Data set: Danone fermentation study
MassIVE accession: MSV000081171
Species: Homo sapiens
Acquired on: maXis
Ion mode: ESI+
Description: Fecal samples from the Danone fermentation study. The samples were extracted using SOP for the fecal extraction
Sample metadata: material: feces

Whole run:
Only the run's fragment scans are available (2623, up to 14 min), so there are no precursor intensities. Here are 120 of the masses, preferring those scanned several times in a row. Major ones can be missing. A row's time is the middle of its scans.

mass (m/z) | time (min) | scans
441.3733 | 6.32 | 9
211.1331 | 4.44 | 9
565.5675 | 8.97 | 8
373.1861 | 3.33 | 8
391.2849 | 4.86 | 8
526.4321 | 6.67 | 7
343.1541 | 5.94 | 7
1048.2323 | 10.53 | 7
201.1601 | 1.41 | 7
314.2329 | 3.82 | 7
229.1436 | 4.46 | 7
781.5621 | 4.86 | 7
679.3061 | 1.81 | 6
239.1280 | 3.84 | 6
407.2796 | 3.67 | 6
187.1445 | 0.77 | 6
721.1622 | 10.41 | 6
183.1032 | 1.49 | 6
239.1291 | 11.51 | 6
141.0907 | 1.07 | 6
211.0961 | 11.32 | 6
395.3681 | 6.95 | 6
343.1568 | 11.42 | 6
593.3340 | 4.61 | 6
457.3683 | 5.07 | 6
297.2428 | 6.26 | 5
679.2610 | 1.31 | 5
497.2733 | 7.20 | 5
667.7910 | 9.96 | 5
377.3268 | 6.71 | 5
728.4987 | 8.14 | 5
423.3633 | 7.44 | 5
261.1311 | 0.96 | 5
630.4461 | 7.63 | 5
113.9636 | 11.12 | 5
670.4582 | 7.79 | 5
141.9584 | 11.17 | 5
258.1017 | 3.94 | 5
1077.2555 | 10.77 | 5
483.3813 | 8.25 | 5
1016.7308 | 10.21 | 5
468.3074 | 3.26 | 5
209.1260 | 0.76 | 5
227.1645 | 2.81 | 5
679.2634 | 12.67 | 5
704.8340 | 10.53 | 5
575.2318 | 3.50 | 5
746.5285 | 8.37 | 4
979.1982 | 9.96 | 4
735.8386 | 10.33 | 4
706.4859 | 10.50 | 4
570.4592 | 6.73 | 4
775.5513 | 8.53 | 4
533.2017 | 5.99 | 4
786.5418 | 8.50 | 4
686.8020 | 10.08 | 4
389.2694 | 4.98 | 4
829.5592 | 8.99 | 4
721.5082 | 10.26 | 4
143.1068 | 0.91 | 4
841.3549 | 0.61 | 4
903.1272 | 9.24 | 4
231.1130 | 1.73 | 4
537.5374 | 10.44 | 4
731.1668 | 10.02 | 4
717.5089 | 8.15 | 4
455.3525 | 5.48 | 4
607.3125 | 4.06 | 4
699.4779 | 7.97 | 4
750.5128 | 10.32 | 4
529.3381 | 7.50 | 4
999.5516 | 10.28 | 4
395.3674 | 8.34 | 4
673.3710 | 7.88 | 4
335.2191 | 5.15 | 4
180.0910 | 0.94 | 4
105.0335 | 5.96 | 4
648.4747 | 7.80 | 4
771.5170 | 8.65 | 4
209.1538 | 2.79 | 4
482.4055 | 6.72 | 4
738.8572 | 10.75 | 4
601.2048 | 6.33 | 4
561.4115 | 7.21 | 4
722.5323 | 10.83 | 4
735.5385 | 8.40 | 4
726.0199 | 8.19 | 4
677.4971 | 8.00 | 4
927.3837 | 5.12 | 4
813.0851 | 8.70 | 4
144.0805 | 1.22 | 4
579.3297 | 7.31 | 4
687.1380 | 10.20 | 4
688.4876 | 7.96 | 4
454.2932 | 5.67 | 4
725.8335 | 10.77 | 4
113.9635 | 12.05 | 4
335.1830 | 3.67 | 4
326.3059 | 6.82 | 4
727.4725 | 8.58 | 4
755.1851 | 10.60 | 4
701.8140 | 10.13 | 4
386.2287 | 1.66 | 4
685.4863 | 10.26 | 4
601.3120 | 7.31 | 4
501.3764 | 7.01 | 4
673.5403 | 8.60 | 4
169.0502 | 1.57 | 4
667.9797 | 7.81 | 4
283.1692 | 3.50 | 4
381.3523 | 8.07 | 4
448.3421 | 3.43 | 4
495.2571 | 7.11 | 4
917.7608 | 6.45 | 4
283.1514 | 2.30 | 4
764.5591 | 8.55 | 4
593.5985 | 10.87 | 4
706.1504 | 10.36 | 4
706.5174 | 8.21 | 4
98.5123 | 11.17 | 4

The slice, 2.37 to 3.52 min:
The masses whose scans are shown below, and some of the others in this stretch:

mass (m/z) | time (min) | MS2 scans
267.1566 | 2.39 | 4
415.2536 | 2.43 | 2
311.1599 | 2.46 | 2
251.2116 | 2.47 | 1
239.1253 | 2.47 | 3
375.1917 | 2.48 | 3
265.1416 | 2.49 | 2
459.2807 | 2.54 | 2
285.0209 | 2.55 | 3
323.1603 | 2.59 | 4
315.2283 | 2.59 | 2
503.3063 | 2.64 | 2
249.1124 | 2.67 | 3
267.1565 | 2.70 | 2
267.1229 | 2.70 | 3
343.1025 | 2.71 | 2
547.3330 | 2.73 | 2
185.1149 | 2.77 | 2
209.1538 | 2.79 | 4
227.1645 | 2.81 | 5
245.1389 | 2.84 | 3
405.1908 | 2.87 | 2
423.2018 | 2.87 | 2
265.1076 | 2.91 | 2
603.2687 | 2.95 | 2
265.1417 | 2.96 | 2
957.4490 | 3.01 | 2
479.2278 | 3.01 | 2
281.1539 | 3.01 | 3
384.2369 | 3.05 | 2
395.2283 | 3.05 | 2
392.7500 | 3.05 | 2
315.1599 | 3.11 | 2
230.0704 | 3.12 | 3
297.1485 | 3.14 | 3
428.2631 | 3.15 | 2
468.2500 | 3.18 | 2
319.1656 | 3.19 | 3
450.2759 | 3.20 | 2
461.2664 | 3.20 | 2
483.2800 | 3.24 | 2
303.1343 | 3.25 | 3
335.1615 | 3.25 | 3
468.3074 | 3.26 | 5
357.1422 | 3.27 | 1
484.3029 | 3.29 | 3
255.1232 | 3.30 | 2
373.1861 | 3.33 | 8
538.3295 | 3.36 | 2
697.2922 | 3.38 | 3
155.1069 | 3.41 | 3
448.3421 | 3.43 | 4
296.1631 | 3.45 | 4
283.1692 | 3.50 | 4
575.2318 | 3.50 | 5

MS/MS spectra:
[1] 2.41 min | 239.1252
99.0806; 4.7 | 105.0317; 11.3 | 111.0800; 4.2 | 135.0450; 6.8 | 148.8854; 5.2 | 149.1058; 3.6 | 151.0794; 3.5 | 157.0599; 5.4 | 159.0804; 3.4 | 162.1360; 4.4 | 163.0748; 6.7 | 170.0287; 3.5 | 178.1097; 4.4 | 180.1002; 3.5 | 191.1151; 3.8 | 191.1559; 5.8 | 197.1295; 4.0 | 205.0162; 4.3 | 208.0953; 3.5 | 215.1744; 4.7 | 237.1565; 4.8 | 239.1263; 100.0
Ion formula probably C11H20NaO4+. A better scan would help confirm this.

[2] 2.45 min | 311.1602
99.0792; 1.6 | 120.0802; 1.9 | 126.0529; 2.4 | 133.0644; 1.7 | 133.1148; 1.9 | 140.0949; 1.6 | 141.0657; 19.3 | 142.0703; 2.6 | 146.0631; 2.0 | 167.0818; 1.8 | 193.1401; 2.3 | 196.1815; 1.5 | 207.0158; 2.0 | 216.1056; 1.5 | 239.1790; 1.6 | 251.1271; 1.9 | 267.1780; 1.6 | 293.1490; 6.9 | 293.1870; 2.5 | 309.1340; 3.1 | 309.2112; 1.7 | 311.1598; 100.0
Losses from the precursor: H2O to 293.1490. Tentative formulas, best first: C15H23N2O5+ 0.90. The first would be C15H22N2O5 as [M+H]+. If C15H23N2O5+: peaks explained: 293.1490 C15H21N2O4+, 251.1271 C14H19O4+, 141.0657 C6H9N2O2+, 120.0802 C8H10N+. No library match.

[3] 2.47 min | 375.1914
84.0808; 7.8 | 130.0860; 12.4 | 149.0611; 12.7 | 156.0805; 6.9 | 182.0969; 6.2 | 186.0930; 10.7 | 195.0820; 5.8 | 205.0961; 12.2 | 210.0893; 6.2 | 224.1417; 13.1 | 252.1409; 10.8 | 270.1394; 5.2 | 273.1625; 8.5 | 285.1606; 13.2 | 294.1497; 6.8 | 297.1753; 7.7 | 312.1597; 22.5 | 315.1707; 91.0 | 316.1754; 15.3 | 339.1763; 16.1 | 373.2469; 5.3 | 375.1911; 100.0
Losses from the precursor: C2H4O2 to 315.1707. Ion C20H27N2O5+, likely [M+H]+ of C20H26N2O5; structure open.

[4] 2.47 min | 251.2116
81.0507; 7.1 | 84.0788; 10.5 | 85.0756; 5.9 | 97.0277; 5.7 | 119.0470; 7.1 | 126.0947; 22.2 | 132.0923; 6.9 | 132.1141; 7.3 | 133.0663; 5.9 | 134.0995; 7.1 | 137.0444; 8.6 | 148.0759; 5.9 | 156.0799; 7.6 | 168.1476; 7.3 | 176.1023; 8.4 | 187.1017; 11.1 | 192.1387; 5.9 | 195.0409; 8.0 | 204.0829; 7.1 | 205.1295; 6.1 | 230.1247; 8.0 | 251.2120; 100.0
Losses from the precursor: C3H9N to 192.1387. Low-mass fragments fit 85.0756 C4H9N2+. No confident formula. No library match.

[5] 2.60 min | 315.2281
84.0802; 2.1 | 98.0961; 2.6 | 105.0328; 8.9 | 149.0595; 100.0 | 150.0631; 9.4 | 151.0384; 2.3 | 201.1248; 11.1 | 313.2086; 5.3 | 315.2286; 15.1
Ion formula probably C16H31N2O4+. The call may need more than this one scan.

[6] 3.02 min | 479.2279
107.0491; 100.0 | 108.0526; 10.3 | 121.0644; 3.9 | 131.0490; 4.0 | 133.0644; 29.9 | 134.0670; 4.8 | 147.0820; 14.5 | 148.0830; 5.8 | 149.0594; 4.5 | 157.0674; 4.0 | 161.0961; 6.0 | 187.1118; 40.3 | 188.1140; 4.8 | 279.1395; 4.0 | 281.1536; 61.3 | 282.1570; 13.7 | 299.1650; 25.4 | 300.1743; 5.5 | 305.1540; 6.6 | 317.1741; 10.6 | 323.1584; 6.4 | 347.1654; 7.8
Losses from the precursor: C6H10O5 to 317.1741, C6H12O6 to 299.1650. Tentatively OCC1OC(OC(CCc2ccc(O)cc2)CC(O)CCc2ccc(O)cc2)C(O)C(O)C1O or a related isomer (C25H34O9, [M+H]+).
Possible structures for C25H34O9 [M+H]+ (probability):
  OCC1OC(OC(CCc2ccc(O)cc2)CC(O)CCc2ccc(O)cc2)C(O)C(O)C1O, p=32%
  OCC1OC(OC(CCc2ccc(O)cc2)C(O)CCCc2ccc(O)cc2)C(O)C(O)C1O, p=4%
  other, p=64%

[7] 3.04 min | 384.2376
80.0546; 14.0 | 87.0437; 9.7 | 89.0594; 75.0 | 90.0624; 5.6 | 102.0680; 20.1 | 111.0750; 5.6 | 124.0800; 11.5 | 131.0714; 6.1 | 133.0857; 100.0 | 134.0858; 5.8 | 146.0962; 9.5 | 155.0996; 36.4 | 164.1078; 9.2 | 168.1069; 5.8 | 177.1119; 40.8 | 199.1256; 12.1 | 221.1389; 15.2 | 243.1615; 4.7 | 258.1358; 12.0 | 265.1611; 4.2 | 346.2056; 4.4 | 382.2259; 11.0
Ion formula probably C20H34NO6+. A better scan would help confirm this.

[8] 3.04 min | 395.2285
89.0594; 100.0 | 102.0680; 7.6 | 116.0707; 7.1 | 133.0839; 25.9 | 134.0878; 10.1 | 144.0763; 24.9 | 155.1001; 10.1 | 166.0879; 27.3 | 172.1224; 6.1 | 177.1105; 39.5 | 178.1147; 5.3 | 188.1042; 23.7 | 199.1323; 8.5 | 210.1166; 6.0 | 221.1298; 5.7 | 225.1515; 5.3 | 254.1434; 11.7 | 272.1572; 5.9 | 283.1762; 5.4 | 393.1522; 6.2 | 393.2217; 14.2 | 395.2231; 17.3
Low-mass fragments fit 144.0763 C5H10N3O2+, 116.0707 C5H10NO2+, 89.0594 C4H9O2+. Possible markers: 89.0594 (polyethylene glycol unit). No confident formula. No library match.

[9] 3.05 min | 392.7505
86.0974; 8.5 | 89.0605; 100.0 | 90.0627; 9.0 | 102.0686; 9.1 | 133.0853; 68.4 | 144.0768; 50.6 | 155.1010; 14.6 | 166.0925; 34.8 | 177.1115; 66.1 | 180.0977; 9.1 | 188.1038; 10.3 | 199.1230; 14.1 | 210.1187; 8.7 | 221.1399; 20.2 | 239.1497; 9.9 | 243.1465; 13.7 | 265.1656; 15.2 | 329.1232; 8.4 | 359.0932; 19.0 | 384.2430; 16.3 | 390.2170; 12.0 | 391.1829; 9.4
Low-mass fragments fit 144.0768 C5H10N3O2+, 89.0605 C4H9O2+. Possible markers: 89.0605 (polyethylene glycol unit). No confident formula. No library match.

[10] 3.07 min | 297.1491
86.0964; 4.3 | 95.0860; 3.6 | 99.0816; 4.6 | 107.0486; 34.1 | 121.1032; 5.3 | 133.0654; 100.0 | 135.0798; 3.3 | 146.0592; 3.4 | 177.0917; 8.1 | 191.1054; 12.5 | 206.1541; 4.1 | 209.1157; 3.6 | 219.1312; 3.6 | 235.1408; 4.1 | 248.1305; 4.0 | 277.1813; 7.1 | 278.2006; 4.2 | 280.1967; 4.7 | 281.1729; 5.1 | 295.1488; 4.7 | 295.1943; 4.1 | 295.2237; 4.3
Ion C19H21O3+, likely [M+H]+ of C19H20O3; structure open.

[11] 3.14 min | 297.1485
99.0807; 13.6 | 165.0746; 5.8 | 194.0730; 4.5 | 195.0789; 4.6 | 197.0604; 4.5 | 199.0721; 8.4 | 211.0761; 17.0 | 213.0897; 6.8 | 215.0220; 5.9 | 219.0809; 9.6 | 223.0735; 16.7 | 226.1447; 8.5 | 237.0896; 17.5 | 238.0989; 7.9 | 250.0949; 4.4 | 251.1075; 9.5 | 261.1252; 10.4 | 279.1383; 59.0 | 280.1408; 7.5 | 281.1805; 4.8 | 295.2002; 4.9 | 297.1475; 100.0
Losses from the precursor: H2O to 279.1383, C2H6O to 251.1075. Ion C19H21O3+, likely [M+H]+ of C19H20O3; structure open.

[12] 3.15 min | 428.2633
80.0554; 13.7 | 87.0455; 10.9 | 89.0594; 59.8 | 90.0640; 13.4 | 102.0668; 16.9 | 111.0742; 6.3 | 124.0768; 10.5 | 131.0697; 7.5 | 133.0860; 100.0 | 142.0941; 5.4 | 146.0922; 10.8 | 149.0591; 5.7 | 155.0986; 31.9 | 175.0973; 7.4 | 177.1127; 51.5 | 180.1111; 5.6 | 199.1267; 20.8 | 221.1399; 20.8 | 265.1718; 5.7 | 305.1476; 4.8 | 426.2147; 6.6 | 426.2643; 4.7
Ion formula probably C22H38NO7+. A better scan would help confirm this.

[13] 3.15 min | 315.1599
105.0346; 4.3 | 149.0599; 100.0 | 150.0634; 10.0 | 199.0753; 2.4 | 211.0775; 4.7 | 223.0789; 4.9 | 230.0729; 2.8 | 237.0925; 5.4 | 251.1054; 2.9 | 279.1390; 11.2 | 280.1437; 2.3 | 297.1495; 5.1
Losses from the precursor: 2 H2O to 279.1390. Ion C19H23O4+, likely [M+H]+ of C19H22O4; structure open. A better scan would help confirm this.
Possible structures for C19H22O4 [M+H]+ (probability):
  Oc1ccc2cc1-c1cc(ccc1O)CCC(O)CC(O)CC2, p=25%
  other, p=75%

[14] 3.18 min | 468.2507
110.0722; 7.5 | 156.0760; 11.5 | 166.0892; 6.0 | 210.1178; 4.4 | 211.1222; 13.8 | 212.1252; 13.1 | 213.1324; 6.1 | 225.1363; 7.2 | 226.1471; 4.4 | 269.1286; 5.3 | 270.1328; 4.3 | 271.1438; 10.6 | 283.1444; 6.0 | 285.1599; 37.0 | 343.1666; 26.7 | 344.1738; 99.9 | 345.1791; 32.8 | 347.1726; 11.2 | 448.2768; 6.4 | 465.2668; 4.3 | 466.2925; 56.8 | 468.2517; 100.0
Ion formula probably C26H34N3O5+. The call may need more than this one scan.

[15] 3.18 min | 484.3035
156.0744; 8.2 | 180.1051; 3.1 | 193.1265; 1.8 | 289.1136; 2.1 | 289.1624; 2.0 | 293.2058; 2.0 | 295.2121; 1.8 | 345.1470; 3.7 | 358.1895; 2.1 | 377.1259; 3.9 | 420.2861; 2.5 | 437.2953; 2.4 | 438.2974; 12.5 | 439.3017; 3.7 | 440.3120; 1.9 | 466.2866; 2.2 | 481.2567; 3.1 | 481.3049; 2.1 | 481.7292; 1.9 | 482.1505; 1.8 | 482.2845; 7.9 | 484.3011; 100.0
Losses from the precursor: CH2O2 to 438.2974, CH2O2 + H2O to 420.2861. No confident formula. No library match.

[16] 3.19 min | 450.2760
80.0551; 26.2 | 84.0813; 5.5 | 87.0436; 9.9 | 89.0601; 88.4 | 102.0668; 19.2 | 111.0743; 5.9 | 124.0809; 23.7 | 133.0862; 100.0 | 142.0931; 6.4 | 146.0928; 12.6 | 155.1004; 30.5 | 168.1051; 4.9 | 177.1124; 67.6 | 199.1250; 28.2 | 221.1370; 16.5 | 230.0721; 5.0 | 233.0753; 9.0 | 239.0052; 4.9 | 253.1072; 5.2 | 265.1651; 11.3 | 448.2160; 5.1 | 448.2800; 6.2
Low-mass fragments fit 133.0862 C6H13O3+, 89.0601 C4H9O2+, 87.0436 C4H7O2+, 84.0813 C5H10N+. Possible markers: 133.0862 (polyethylene glycol unit), 89.0601 (polyethylene glycol unit). No confident formula. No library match.

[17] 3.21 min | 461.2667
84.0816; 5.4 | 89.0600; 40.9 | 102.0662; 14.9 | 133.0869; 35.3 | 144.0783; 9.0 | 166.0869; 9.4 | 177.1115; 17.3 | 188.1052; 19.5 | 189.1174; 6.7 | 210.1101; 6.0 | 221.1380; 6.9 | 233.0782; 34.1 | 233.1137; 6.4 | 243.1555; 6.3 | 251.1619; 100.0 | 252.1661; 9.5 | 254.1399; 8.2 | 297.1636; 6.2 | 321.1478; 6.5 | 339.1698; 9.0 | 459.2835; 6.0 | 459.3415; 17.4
Ion formula probably C25H37N2O6+. A better scan would help confirm this.

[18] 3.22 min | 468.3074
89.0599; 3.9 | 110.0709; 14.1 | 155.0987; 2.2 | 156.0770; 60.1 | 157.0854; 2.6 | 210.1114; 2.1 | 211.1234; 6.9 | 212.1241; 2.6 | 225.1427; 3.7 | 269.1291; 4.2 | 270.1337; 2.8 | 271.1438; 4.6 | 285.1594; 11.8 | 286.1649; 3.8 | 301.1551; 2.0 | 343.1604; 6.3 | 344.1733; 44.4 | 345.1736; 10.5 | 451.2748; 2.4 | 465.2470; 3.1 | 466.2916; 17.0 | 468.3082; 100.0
Ion formula probably C24H42N3O6+.

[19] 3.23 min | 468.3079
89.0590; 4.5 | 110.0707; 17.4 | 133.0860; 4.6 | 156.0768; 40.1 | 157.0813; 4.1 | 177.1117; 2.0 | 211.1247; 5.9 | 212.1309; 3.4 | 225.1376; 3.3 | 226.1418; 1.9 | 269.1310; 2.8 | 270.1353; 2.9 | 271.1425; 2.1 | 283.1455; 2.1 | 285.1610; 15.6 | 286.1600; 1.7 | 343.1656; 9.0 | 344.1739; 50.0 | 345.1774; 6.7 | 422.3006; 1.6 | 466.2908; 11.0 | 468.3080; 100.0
Ion formula probably C24H42N3O6+. A better scan would help confirm this.

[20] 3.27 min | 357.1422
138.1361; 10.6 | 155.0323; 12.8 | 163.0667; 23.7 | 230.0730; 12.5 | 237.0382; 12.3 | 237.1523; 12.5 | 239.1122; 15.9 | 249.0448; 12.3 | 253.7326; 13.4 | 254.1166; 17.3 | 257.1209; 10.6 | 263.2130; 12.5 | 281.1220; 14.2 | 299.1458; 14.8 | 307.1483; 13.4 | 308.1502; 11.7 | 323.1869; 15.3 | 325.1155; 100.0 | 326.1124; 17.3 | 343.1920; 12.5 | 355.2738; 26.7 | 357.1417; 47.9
Losses from the precursor: CH4O to 325.1155. Ion formula probably C17H22N2NaO5+. This ion alone may not settle the call.

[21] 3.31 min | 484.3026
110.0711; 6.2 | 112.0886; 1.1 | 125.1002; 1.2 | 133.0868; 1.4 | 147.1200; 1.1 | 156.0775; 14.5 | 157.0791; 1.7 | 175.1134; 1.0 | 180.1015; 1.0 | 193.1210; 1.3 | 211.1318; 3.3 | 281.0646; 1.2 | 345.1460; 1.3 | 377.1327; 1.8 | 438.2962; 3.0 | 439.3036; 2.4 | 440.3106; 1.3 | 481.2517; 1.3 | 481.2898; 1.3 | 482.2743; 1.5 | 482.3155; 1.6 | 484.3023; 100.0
Losses from the precursor: CH2O2 to 438.2962. Tentative formulas, best first: C24H42N3O7+ 0.58. The first would be C24H41N3O7 as [M+H]+. If C24H42N3O7+: peaks explained: 440.3106 C23H42N3O5+, 438.2962 C23H40N3O5+, 156.0775 C6H10N3O2+, 110.0711 C5H8N3+. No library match.

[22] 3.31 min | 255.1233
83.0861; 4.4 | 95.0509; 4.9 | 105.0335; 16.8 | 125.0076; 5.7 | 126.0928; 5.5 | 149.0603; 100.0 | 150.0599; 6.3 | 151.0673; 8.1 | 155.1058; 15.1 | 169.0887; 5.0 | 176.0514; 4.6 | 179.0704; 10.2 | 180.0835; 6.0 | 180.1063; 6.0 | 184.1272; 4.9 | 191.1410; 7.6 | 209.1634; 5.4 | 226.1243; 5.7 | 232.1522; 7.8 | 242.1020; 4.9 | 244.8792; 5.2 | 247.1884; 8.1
Ion formula probably C13H19O5+.

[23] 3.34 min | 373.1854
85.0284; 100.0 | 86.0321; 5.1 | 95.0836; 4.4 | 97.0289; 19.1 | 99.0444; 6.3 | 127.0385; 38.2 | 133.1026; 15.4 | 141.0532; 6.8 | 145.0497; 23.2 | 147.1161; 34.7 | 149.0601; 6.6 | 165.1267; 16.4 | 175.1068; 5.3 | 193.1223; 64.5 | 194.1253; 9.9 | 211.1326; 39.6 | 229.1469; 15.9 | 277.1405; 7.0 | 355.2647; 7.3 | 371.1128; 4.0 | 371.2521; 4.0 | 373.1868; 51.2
The ion is C18H29O8+.

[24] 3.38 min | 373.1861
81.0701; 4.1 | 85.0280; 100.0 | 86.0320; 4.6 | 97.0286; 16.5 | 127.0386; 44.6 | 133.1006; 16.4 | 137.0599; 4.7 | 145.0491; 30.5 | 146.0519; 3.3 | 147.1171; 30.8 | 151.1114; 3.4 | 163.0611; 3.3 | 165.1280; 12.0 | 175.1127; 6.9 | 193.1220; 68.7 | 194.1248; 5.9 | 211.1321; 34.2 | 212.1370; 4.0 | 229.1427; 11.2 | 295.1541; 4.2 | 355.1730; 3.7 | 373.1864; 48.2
The ion is C18H29O8+.

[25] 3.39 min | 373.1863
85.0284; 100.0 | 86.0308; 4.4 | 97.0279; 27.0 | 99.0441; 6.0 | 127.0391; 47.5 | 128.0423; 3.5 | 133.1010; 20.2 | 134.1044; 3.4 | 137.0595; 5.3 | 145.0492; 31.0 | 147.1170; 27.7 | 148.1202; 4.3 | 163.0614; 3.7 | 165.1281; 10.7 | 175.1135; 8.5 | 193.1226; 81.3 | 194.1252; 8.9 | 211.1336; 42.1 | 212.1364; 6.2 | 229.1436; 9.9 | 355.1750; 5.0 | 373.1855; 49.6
The ion is C18H29O8+.

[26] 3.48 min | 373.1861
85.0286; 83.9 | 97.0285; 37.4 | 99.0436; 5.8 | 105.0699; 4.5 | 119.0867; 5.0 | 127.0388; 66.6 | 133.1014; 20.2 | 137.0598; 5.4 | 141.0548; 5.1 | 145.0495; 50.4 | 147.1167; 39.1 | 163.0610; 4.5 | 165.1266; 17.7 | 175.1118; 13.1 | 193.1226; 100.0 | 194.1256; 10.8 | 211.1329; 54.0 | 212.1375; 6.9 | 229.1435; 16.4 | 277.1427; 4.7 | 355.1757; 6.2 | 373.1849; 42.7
The ion is C18H29O8+.

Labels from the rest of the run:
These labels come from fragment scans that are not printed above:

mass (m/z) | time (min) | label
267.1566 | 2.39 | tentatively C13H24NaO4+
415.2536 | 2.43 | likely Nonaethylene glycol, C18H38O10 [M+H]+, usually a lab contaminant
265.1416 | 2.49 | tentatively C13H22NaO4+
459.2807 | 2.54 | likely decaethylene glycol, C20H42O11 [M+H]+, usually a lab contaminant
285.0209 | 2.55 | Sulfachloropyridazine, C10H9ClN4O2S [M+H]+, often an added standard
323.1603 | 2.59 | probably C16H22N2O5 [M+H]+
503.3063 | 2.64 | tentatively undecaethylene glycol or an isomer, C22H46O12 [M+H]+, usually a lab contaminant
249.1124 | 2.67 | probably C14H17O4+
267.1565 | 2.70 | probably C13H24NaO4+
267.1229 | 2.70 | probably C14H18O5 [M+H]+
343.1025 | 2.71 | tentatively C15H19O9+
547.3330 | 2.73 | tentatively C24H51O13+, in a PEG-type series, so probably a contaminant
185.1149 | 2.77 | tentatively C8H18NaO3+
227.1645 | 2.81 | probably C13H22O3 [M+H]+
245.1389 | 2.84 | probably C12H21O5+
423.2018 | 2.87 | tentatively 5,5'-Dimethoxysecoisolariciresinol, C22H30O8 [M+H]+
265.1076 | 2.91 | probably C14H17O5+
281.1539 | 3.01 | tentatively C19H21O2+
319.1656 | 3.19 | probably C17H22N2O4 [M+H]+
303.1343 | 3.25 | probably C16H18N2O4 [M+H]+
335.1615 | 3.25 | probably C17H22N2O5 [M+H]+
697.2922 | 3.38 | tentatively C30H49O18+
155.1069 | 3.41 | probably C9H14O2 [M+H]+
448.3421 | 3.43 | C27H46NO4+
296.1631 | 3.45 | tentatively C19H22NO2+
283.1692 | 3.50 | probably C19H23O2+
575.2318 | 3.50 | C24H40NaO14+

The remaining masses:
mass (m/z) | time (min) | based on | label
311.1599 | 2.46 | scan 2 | unknown
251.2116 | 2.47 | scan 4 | unknown
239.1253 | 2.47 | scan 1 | tentatively C11H20NaO4+
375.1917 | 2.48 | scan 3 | probably C20H26N2O5 [M+H]+
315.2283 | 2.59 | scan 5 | tentatively C16H31N2O4+
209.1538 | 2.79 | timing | probably [M+H-H2O]+ of the molecule that gives 227.1645 (C13H22O3)
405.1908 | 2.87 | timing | probably [M+H-H2O]+ of the molecule that gives 423.2018 (tentatively 5,5'-Dimethoxysecoisolariciresinol)
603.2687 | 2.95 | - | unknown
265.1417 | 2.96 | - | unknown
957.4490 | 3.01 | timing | probably [2M+H]+ of the molecule that gives 479.2278 (C25H34O9)
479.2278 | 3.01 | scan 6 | tentatively OCC1OC(OC(CCc2ccc(O)cc2)CC(O)CCc2ccc(O)cc2)C(O)C(O)C1O or an isomer, C25H34O9 [M+H]+
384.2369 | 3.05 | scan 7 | tentatively C20H34NO6+, in a PEG-type series, so probably a contaminant
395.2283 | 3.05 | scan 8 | unknown
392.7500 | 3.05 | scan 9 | unknown
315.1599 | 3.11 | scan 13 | probably C19H22O4 [M+H]+
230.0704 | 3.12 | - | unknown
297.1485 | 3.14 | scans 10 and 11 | probably C19H20O3 [M+H]+
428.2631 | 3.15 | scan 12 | tentatively C22H38NO7+, in a PEG-type series, so probably a contaminant
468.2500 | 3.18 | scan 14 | tentatively C26H34N3O5+
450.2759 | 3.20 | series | probably a PEG-type polymer or detergent, one of a series 44.026 Da apart in neutral mass
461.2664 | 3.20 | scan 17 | tentatively C25H37N2O6+
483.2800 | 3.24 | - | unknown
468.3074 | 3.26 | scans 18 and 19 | tentatively C24H42N3O6+
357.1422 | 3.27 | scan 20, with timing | probably [M+Na]+ of the molecule that gives 335.1615 (C17H22N2O5)
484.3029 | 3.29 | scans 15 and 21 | unknown
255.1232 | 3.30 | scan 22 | tentatively C13H19O5+
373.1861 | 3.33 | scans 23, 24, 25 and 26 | C18H29O8+
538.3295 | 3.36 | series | probably a PEG-type polymer or detergent, one of a series 44.026 Da apart in neutral mass

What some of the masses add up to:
- At 2.81 min, 2 masses probably come from one molecule, C13H22O3: 227.1645 [M+H]+ and 209.1538 [M+H-H2O]+.
- At 2.87 min, 2 masses probably come from one molecule, tentatively 5,5'-Dimethoxysecoisolariciresinol (C22H30O8): 423.2018 [M+H]+ and 405.1908 [M+H-H2O]+.
- At 3.01 min, 2 masses probably come from one molecule, tentatively OCC1OC(OC(CCc2ccc(O)cc2)CC(O)CCc2ccc(O)cc2)C(O)C(O)C1O or an isomer (C25H34O9): 479.2278 [M+H]+ and 957.4490 [2M+H]+.
- At 3.25 min, 2 masses probably come from one molecule, C17H22N2O5: 335.1615 [M+H]+ and 357.1422 [M+Na]+.